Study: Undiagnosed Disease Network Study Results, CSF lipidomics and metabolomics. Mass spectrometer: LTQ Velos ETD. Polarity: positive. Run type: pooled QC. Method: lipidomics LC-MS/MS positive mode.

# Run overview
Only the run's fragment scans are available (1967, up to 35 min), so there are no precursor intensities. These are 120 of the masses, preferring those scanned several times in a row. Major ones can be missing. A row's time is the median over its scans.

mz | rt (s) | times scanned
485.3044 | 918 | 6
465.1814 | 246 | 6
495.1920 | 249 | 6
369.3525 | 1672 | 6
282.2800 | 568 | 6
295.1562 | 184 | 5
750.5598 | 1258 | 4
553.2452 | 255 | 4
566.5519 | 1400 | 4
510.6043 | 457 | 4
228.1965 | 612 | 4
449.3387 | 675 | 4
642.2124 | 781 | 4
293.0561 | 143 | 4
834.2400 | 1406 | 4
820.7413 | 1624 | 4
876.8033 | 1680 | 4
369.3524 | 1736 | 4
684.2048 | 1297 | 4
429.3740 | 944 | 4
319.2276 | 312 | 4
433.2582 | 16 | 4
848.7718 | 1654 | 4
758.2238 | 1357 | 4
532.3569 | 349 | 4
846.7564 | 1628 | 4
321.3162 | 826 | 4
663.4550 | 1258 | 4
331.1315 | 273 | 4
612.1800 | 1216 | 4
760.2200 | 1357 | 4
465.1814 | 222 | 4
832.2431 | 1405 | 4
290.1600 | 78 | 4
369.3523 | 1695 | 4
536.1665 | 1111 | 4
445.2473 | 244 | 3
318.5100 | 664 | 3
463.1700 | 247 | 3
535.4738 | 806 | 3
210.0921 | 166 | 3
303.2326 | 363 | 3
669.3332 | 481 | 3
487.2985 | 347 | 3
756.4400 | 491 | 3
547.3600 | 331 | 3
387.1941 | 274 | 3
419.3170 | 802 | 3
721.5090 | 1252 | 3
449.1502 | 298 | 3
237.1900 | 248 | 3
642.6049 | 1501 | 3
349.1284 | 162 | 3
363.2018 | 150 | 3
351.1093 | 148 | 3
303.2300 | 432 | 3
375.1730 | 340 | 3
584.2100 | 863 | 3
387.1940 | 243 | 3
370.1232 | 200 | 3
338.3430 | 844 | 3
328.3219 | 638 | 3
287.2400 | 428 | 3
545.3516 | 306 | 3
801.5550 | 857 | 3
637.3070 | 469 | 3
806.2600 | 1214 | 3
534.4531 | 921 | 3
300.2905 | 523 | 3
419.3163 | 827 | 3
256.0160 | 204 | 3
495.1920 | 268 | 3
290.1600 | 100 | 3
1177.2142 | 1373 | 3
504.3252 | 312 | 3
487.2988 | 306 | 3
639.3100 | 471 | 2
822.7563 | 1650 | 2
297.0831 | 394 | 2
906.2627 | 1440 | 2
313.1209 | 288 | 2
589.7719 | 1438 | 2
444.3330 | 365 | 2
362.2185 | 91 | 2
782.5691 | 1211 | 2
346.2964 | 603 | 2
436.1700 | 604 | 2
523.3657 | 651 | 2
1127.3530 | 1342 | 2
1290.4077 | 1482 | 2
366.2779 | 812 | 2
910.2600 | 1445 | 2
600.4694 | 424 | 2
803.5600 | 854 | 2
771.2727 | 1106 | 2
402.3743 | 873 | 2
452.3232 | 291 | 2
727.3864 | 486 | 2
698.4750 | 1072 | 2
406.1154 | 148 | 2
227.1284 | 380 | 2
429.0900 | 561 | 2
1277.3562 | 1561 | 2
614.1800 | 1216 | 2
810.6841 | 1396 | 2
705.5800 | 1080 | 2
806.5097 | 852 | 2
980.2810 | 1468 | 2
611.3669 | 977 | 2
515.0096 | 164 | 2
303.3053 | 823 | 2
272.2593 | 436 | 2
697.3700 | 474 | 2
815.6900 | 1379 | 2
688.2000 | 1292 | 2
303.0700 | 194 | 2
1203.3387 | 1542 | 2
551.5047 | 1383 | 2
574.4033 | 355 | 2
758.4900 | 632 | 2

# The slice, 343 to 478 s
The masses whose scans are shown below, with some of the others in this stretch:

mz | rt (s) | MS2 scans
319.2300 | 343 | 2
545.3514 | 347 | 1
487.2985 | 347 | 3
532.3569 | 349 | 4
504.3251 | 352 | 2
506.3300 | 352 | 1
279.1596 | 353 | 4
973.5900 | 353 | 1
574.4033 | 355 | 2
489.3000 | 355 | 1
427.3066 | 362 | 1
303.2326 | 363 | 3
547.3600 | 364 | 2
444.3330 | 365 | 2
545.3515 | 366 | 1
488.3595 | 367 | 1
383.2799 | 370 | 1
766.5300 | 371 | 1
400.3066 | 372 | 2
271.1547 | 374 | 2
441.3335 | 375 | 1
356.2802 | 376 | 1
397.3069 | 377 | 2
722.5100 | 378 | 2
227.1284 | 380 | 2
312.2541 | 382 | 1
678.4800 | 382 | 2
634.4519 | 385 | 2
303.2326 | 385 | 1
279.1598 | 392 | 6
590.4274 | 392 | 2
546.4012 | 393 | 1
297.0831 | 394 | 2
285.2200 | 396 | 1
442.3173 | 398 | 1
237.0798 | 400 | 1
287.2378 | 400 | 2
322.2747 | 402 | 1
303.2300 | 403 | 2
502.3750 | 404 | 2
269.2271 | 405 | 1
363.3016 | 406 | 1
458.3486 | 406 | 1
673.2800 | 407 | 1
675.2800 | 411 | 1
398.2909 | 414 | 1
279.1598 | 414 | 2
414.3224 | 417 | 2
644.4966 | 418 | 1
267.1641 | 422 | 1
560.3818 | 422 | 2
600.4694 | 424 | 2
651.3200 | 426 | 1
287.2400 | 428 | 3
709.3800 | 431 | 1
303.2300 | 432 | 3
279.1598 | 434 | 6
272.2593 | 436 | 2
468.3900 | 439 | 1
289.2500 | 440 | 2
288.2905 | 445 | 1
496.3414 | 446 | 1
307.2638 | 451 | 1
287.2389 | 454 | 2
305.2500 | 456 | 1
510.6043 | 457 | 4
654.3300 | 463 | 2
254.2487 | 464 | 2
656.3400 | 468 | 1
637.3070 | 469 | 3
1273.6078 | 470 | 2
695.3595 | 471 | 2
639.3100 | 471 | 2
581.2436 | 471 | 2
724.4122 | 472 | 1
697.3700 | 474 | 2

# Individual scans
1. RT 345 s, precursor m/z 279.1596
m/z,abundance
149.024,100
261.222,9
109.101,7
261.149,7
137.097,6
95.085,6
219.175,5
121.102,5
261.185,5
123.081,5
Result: The ion is C16H23O4+. Class: Benzene and substituted derivatives.
Peak formulas, by exact mass: 261.149: C16H21O3+ (H2O lost); 149.024: C8H5O3+; 137.097: C9H13O+; 123.081: C8H11O+; 121.102: C9H13+; 109.101: C8H13+; 95.085: C7H11+

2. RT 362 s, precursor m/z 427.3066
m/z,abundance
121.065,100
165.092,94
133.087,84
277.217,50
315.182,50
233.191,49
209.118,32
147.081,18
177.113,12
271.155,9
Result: [M+H]+ of C24H42O6; best candidate, uncertain: CC(C)(C)CC(C)(C)c1ccc(OCCOCCOCCOCCOCCO)cc1. Class: Benzene and substituted derivatives.
Structure candidates for C24H42O6 [M+H]+, most likely first: CC(C)(C)CC(C)(C)c1ccc(OCCOCCOCCOCCOCCO)cc1 69%; CCCCCC(C)(C)c1ccc(OCCOCCOCCOCCOCCO)cc1 4%; other 27%
Peak formulas, by exact mass: 315.182: C16H27O6+; 277.217: C18H29O2+; 271.155: C14H23O5+; 233.191: C16H25O+; 209.118: C12H17O3+; 165.092: C10H13O2+; 147.081: C10H11O+; 121.065: C8H9O+

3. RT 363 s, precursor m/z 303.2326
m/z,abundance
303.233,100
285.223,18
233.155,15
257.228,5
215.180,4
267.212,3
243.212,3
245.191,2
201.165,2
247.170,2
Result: The ion is C20H31O2+.
Peak formulas, by exact mass: 303.233: C20H31O2+ (precursor); 285.223: C20H29O+ (H2O lost); 267.212: C20H27+ (2 H2O lost); 257.228: C19H29+ (CH2O2 lost); 247.170: C16H23O2+ (C4H8 lost); 245.191: C17H25O+ (C3H6O lost); 243.212: C18H27+ (C2H4O2 lost); 233.155: C15H21O2+ (C5H10 lost); 215.180: C16H23+ (C4H8O2 lost); 201.165: C15H21+

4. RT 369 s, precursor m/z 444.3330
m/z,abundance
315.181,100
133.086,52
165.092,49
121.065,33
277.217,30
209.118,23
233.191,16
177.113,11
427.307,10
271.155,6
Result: Appears at about the same time as scan 2, and together they fit one molecule, C24H42O6, as [M+H]+ there and [M+NH4]+ here. The ion is then C24H46NO6+.
Peak formulas, by exact mass: 427.307: C24H43O6+ (NH3 lost); 315.181: C16H27O6+; 271.155: C14H23O5+; 233.191: C16H25O+; 209.118: C12H17O3+; 165.092: C10H13O2+; 121.065: C8H9O+

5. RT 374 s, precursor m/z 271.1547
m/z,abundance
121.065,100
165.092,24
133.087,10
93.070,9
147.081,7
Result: The ion is C14H23O5+. Class: Phenol ethers.
Peak formulas, by exact mass: 165.092: C10H13O2+; 147.081: C10H11O+; 133.087: C6H13O3+; 121.065: C8H9O+; 93.070: C7H9+

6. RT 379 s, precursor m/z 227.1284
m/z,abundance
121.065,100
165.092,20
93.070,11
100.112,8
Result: The ion is C12H19O4+.
Peak formulas, by exact mass: 165.092: C10H13O2+ (C2H6O2 lost); 121.065: C8H9O+; 93.070: C7H9+

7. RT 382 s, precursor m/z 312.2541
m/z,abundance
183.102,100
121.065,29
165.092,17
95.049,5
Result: [M+NH4]+ of C18H30O3; best candidate, uncertain: NP-40, CC(C)(C)CC(C)(C)c1ccc(OCCOCCO)cc1.
Structure candidates for C18H30O3 [M+NH4]+, most likely first: NP-40, CC(C)(C)CC(C)(C)c1ccc(OCCOCCO)cc1 50%; other 50%
Peak formulas, by exact mass: 183.102: C10H15O3+; 165.092: C10H13O2+; 121.065: C8H9O+; 95.049: C6H7O+

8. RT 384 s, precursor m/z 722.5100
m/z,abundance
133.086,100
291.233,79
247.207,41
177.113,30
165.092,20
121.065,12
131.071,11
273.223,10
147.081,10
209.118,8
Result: Tentatively CCCCCCCCCc1ccc(OCCOCCOCCOCCOCCOCCOCCOCCOCCOCCOCCO)cc1 or a related isomer (C37H68O12, [M+NH4]+). Class: Phenol ethers.
Structure candidates for C37H68O12 [M+NH4]+, most likely first: CCCCCCCCCc1ccc(OCCOCCOCCOCCOCCOCCOCCOCCOCCOCCOCCO)cc1 39%; CCCCCCC(C)(C)c1ccc(OCCOCCOCCOCCOCCOCCOCCOCCOCCOCCOCCO)cc1 5%; CCC(C)CCC(CC)c1ccc(OCCOCCOCCOCCOCCOCCOCCOCCOCCOCCOCCO)cc1 5%; CCCCCC(C)(CC)c1ccc(OCCOCCOCCOCCOCCOCCOCCOCCOCCOCCOCCO)cc1 4%; other 47%
Peak formulas, by exact mass: 291.233: C19H31O2+; 273.223: C19H29O+; 247.207: C17H27O+; 209.118: C12H17O3+; 177.113: C8H17O4+; 165.092: C10H13O2+; 147.081: C10H11O+; 133.086: C6H13O3+; 131.071: C6H11O3+; 121.065: C8H9O+

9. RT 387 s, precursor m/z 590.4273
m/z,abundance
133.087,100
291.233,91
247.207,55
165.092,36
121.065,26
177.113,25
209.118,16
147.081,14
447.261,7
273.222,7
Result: Tentatively CCCCCCCCCc1ccc(OCCOCCOCCOCCOCCOCCOCCOCCO)cc1 or a related isomer (C31H56O9, [M+NH4]+).
Structure candidates for C31H56O9 [M+NH4]+, most likely first: CCCCCCCCCc1ccc(OCCOCCOCCOCCOCCOCCOCCOCCO)cc1 32%; CCCCCCC(C)(C)c1ccc(OCCOCCOCCOCCOCCOCCOCCOCCO)cc1 6%; CCC(C)CCC(CC)c1ccc(OCCOCCOCCOCCOCCOCCOCCOCCO)cc1 4%; CCCCC(CCCC)c1ccc(OCCOCCOCCOCCOCCOCCOCCOCCO)cc1 4%; CCCCCC(C)(CC)c1ccc(OCCOCCOCCOCCOCCOCCOCCOCCO)cc1 3%; other 51%
Peak formulas, by exact mass: 447.261: C22H39O9+; 291.233: C19H31O2+; 273.222: C19H29O+; 247.207: C17H27O+; 209.118: C12H17O3+; 165.092: C10H13O2+; 147.081: C10H11O+; 121.065: C8H9O+

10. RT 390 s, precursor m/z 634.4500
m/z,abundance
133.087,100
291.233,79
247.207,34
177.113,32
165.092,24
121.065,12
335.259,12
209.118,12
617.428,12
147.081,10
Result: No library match. Tentative formulas, best first: C40H60NO5+ 0.23. Small ions: 133.087 C6H13O3+, 121.065 C8H9O+. Often a marker: 133.087 (polyethylene glycol unit); isomers are possible.

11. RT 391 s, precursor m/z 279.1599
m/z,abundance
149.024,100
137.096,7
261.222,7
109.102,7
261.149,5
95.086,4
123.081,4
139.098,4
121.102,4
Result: Ion C16H23O4+, likely [M+H]+ of C16H22O4; structure open. Class: Benzene and substituted derivatives.
Peak formulas, by exact mass: 261.149: C16H21O3+ (H2O lost); 149.024: C8H5O3+; 137.096: C9H13O+; 123.081: C8H11O+; 121.102: C9H13+; 109.102: C8H13+; 95.086: C7H11+

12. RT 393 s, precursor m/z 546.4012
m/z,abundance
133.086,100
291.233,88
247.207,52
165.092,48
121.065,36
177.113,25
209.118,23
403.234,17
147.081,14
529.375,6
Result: Tentatively CCCCCCCCCc1ccc(OCCOCCOCCOCCOCCOCCOCCO)cc1 or a related isomer (C29H52O8, [M+NH4]+).
Structure candidates for C29H52O8 [M+NH4]+, most likely first: CCCCCCCCCc1ccc(OCCOCCOCCOCCOCCOCCOCCO)cc1 21%; CCCCCCC(C)(C)c1ccc(OCCOCCOCCOCCOCCOCCOCCO)cc1 17%; other 62%
Peak formulas, by exact mass: 529.375: C29H53O8+ (NH3 lost); 403.234: C20H35O8+; 291.233: C19H31O2+; 247.207: C17H27O+; 209.118: C12H17O3+; 165.092: C10H13O2+; 147.081: C10H11O+; 121.065: C8H9O+

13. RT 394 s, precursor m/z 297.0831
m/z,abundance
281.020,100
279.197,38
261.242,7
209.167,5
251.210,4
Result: Likely siloxane background ion. This scan alone may not settle the call.

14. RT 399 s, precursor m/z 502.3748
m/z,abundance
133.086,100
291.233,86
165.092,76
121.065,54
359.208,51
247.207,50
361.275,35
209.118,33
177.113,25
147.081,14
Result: Tentatively CCCCCCCCCc1ccc(OCCOCCOCCOCCOCCOCCO)cc1 or a related isomer (C27H48O7, [M+NH4]+). Class: Benzene and substituted derivatives.
Structure candidates for C27H48O7 [M+NH4]+, most likely first: CCCCCCCCCc1ccc(OCCOCCOCCOCCOCCOCCO)cc1 37%; CCCCCCC(C)(C)c1ccc(OCCOCCOCCOCCOCCOCCO)cc1 29%; CCC(C)CCC(CC)c1ccc(OCCOCCOCCOCCOCCOCCO)cc1 4%; other 30%
Peak formulas, by exact mass: 359.208: C18H31O7+; 247.207: C17H27O+; 209.118: C12H17O3+; 165.092: C10H13O2+; 147.081: C10H11O+; 121.065: C8H9O+

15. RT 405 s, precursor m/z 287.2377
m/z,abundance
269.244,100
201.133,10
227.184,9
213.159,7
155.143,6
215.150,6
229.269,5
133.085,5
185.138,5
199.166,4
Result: The ion is C20H31O+. This scan alone may not settle the call. Much of the strong signal is not assigned to this ion.

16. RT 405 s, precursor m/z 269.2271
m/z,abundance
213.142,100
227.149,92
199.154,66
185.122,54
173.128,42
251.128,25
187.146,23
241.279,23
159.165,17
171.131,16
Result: Ion formula probably C20H29+. This scan alone may not settle the call. Much of the strong signal is not assigned to this ion.

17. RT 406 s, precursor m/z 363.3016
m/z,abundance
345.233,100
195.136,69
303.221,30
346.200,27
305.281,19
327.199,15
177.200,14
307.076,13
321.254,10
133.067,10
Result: Ion formula probably C22H39N2O2+. This scan alone may not settle the call.

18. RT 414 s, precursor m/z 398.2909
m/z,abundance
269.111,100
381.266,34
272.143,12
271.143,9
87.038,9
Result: Ion formula probably C22H40NO5+. This scan alone may not settle the call. Much of the strong signal is not assigned to this ion.

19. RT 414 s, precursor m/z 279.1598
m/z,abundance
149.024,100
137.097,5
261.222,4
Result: C16H22O4, [M+H]+: Dibutyl phthalate or an isomer (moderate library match). CCCCOC(=O)c1ccccc1C(=O)OCCCC. Class: Benzenoids > Benzene and substituted derivatives.
Peak formulas, by exact mass: 149.024: C8H5O3+; 137.097: C9H13O+

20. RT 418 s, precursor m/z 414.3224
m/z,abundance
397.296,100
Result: Ion formula probably C23H44NO5+.
Peak formulas, by exact mass: 397.296: C23H41O5+ (NH3 lost)

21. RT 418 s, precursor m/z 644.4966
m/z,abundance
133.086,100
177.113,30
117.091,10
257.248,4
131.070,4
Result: Tentatively CCCCCCCCCCCCOCCOCCOCCOCCOCCOCCOCCOCCOCCOCCO or a related isomer (C32H66O11, [M+NH4]+). Class: Organooxygen compounds.
Peak formulas, by exact mass: 257.248: C16H33O2+; 177.113: C8H17O4+; 133.086: C6H13O3+; 131.070: C6H11O3+; 117.091: C6H13O2+

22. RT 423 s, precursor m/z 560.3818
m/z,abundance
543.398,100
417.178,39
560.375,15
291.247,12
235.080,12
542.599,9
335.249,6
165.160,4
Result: Ion formula probably C29H54NO9+. This scan alone may not settle the call. Much of the strong signal is not assigned to this ion.

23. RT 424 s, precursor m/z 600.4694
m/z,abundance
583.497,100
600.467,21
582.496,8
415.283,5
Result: The ion is C30H66NO10+. This scan alone may not settle the call. Much of the strong signal is not assigned to this ion.

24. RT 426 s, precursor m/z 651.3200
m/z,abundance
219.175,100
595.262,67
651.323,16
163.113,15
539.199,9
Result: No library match. Tentative formulas, best first: C28H52NaO15+ 0.43. Small ions: 163.113 C11H15O+.

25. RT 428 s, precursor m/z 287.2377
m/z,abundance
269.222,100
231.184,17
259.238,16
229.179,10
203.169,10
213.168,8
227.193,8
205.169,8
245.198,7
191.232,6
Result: Ion formula probably C20H31O+. Much of the strong signal is not assigned to this ion.

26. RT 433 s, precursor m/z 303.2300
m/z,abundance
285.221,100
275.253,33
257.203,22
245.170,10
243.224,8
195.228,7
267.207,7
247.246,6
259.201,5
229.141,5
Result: A weak lead: FA 18:2, C18H32O2, [M+Na]+.
Peak formulas, by exact mass: 285.221: C18H30NaO+ (H2O lost)

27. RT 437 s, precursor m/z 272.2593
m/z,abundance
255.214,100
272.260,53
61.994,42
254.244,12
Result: The ion is C16H34NO2+. This scan alone may not settle the call. Much of the strong signal is not assigned to this ion.

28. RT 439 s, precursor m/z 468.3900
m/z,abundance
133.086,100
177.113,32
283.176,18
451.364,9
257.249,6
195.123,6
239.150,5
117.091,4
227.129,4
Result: Tentatively Hexaethylene glycol monododecyl ether, CCCCCCCCCCCCOCCOCCOCCOCCOCCOCCO or a related isomer (C24H50O7, [M+NH4]+). Class: Organooxygen compounds.
Peak formulas, by exact mass: 451.364: C24H51O7+ (NH3 lost); 283.176: C12H27O7+; 257.249: C16H33O2+; 239.150: C10H23O6+; 227.129: C12H19O4+; 195.123: C8H19O5+; 117.091: C6H13O2+

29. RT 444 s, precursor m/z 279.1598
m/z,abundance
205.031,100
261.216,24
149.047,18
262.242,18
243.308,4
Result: The ion is C16H23O4+. This scan alone may not settle the call. Much of the strong signal is not assigned to this ion.

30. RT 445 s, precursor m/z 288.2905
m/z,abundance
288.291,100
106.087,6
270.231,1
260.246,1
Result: The ion is C17H38NO2+.
Peak formulas, by exact mass: 288.291: C17H38NO2+ (precursor); 106.087: C4H12NO2+

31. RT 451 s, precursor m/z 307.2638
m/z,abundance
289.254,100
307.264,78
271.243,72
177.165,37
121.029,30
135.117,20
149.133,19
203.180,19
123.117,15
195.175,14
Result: Ion C20H35O2+, likely [M+H]+ of C20H34O2; structure open.
Peak formulas, by exact mass: 307.264: C20H35O2+ (precursor); 289.254: C20H33O+ (H2O lost); 271.243: C20H31+ (2 H2O lost); 203.180: C15H23+; 195.175: C13H23O+; 177.165: C13H21+; 149.133: C11H17+; 135.117: C10H15+; 123.117: C9H15+

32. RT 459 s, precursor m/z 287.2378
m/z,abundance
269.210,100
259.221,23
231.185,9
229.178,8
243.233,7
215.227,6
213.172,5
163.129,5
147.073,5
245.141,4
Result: Ion formula probably C20H31O+. This scan alone may not settle the call. Much of the strong signal is not assigned to this ion.

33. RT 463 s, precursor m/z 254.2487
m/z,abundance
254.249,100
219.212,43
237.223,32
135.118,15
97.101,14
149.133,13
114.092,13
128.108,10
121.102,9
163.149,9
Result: Ion C16H32NO+, likely [M+H]+ of C16H31NO; structure open. Class: Fatty Acyls.
Peak formulas, by exact mass: 254.249: C16H32NO+ (precursor); 237.223: C16H29O+ (NH3 lost); 219.212: C16H27+ (H2O + NH3 lost); 135.118: C10H15+; 128.108: C7H14NO+; 121.102: C9H13+; 114.092: C6H12NO+; 97.101: C7H13+

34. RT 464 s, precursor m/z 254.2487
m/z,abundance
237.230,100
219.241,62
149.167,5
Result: The ion is C16H32NO+. This scan alone may not settle the call. Much of the strong signal is not assigned to this ion.

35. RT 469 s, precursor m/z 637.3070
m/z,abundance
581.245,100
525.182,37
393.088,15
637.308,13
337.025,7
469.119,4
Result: Ion formula probably C33H51O8P2+. Another ion of the same compound would help confirm this.
Peak formulas, by exact mass: 637.308: C33H51O8P2+ (precursor); 581.245: C29H43O8P2+ (C4H8 lost); 525.182: C25H35O8P2+; 469.119: C21H27O8P2+; 393.088: C15H23O8P2+; 337.025: C11H15O8P2+

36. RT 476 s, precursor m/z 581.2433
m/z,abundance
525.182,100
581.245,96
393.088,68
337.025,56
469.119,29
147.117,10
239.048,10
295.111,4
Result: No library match. No confident formula. Precursor loses C4H8 to 525.182. Small ions: 147.117 C11H15+.

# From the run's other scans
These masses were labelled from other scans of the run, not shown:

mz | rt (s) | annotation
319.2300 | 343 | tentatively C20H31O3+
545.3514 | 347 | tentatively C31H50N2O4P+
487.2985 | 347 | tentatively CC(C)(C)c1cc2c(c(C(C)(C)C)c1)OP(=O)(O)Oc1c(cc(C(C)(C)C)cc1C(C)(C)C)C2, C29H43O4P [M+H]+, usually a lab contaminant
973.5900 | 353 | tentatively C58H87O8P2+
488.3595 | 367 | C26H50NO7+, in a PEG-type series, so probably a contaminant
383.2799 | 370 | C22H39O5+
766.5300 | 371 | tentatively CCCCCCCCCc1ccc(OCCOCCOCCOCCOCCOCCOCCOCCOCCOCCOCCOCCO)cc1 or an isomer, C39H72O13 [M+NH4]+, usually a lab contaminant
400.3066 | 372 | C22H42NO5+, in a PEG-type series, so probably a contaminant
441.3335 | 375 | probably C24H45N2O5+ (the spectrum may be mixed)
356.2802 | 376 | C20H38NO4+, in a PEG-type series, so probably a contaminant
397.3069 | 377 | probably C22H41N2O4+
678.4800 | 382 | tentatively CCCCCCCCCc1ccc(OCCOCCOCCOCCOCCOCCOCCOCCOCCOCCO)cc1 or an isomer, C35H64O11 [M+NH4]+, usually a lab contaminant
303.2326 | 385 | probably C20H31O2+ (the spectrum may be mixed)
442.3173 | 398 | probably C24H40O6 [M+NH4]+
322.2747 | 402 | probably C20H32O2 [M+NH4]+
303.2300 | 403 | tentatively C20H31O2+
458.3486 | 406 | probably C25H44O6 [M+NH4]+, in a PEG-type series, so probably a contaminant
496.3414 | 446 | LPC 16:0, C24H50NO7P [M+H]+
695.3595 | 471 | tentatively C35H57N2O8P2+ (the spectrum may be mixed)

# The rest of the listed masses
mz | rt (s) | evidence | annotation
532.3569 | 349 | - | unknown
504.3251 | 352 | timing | probably [M+NH4]+ of the molecule that gives 487.2985 (C29H43O4P), usually a lab contaminant
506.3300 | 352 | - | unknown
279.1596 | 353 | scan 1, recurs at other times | C16H23O4+ (perhaps background, or a peak's tail)
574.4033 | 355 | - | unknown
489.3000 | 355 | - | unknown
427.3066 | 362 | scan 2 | tentatively CC(C)(C)CC(C)(C)c1ccc(OCCOCCOCCOCCOCCO)cc1, C24H42O6 [M+H]+, usually a lab contaminant
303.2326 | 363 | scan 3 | C20H31O2+
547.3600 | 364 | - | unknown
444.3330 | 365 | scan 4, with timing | probably [M+NH4]+ of the molecule that gives 427.3066 (tentatively CC(C)(C)CC(C)(C)c1ccc(OCCOCCOCCOCCOCCO)cc1), usually a lab contaminant
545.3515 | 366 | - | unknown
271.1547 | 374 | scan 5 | C14H23O5+
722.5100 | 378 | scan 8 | tentatively CCCCCCCCCc1ccc(OCCOCCOCCOCCOCCOCCOCCOCCOCCOCCOCCO)cc1 or an isomer, C37H68O12 [M+NH4]+, usually a lab contaminant
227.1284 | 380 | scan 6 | C12H19O4+
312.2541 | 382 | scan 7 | tentatively NP-40, C18H30O3 [M+NH4]+, usually a lab contaminant
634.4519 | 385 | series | probably an ethoxylated polymer, one of a series 44.026 Da apart in neutral mass
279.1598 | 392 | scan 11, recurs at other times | probably C16H22O4 [M+H]+ (perhaps background, or a peak's tail)
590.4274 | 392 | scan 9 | tentatively CCCCCCCCCc1ccc(OCCOCCOCCOCCOCCOCCOCCOCCO)cc1 or an isomer, C31H56O9 [M+NH4]+, usually a lab contaminant
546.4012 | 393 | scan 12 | tentatively CCCCCCCCCc1ccc(OCCOCCOCCOCCOCCOCCOCCO)cc1 or an isomer, C29H52O8 [M+NH4]+, usually a lab contaminant
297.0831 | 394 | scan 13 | probably a siloxane background ion
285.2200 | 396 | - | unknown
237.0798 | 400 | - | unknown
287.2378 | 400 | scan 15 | probably C20H31O+ (the spectrum may be mixed)
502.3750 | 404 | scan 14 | tentatively CCCCCCCCCc1ccc(OCCOCCOCCOCCOCCOCCO)cc1 or an isomer, C27H48O7 [M+NH4]+, usually a lab contaminant
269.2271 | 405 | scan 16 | tentatively C20H29+ (the spectrum may be mixed)
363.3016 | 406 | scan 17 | tentatively C22H39N2O2+
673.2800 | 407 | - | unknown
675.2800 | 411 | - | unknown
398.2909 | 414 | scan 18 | tentatively C22H40NO5+ (the spectrum may be mixed)
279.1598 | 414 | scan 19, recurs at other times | tentatively Dibutyl phthalate or an isomer, C16H22O4 [M+H]+, usually a lab contaminant (perhaps background, or a peak's tail)
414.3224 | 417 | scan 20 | tentatively C23H44NO5+, in a PEG-type series, so probably a contaminant
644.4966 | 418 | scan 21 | tentatively CCCCCCCCCCCCOCCOCCOCCOCCOCCOCCOCCOCCOCCOCCO or an isomer, C32H66O11 [M+NH4]+, usually a lab contaminant
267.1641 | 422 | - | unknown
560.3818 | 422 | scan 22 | tentatively C29H54NO9+ (the spectrum may be mixed)
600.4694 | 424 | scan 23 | probably C30H66NO10+ (the spectrum may be mixed)
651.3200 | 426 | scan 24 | unknown
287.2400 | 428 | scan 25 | tentatively C20H31O+ (the spectrum may be mixed)
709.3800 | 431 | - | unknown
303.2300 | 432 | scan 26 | tentatively FA 18:2, C18H32O2 [M+Na]+
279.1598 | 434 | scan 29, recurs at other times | probably C16H23O4+ (the spectrum may be mixed) (perhaps background, or a peak's tail)
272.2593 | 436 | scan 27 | probably C16H34NO2+ (the spectrum may be mixed)
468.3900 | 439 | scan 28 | tentatively Hexaethylene glycol monododecyl ether or an isomer, C24H50O7 [M+NH4]+, usually a lab contaminant
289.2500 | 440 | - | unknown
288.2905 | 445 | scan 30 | C17H38NO2+
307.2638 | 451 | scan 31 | probably C20H34O2 [M+H]+
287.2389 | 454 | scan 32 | tentatively C20H31O+ (the spectrum may be mixed)
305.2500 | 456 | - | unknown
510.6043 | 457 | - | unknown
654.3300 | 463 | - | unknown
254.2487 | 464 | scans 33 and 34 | probably C16H31NO [M+H]+
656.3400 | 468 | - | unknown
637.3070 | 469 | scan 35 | tentatively C33H51O8P2+
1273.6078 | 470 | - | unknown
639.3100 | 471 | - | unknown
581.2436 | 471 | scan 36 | unknown
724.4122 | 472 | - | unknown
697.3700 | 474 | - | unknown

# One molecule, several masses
- At 347 s, 2 masses probably come from one molecule, tentatively CC(C)(C)c1cc2c(c(C(C)(C)C)c1)OP(=O)(O)Oc1c(cc(C(C)(C)C)cc1C(C)(C)C)C2 (C29H43O4P), usually a lab contaminant: 487.2985 [M+H]+ and 504.3251 [M+NH4]+.
- At 362 s, 2 masses probably come from one molecule, tentatively CC(C)(C)CC(C)(C)c1ccc(OCCOCCOCCOCCOCCO)cc1 (C24H42O6), usually a lab contaminant: 427.3066 [M+H]+ and 444.3330 [M+NH4]+.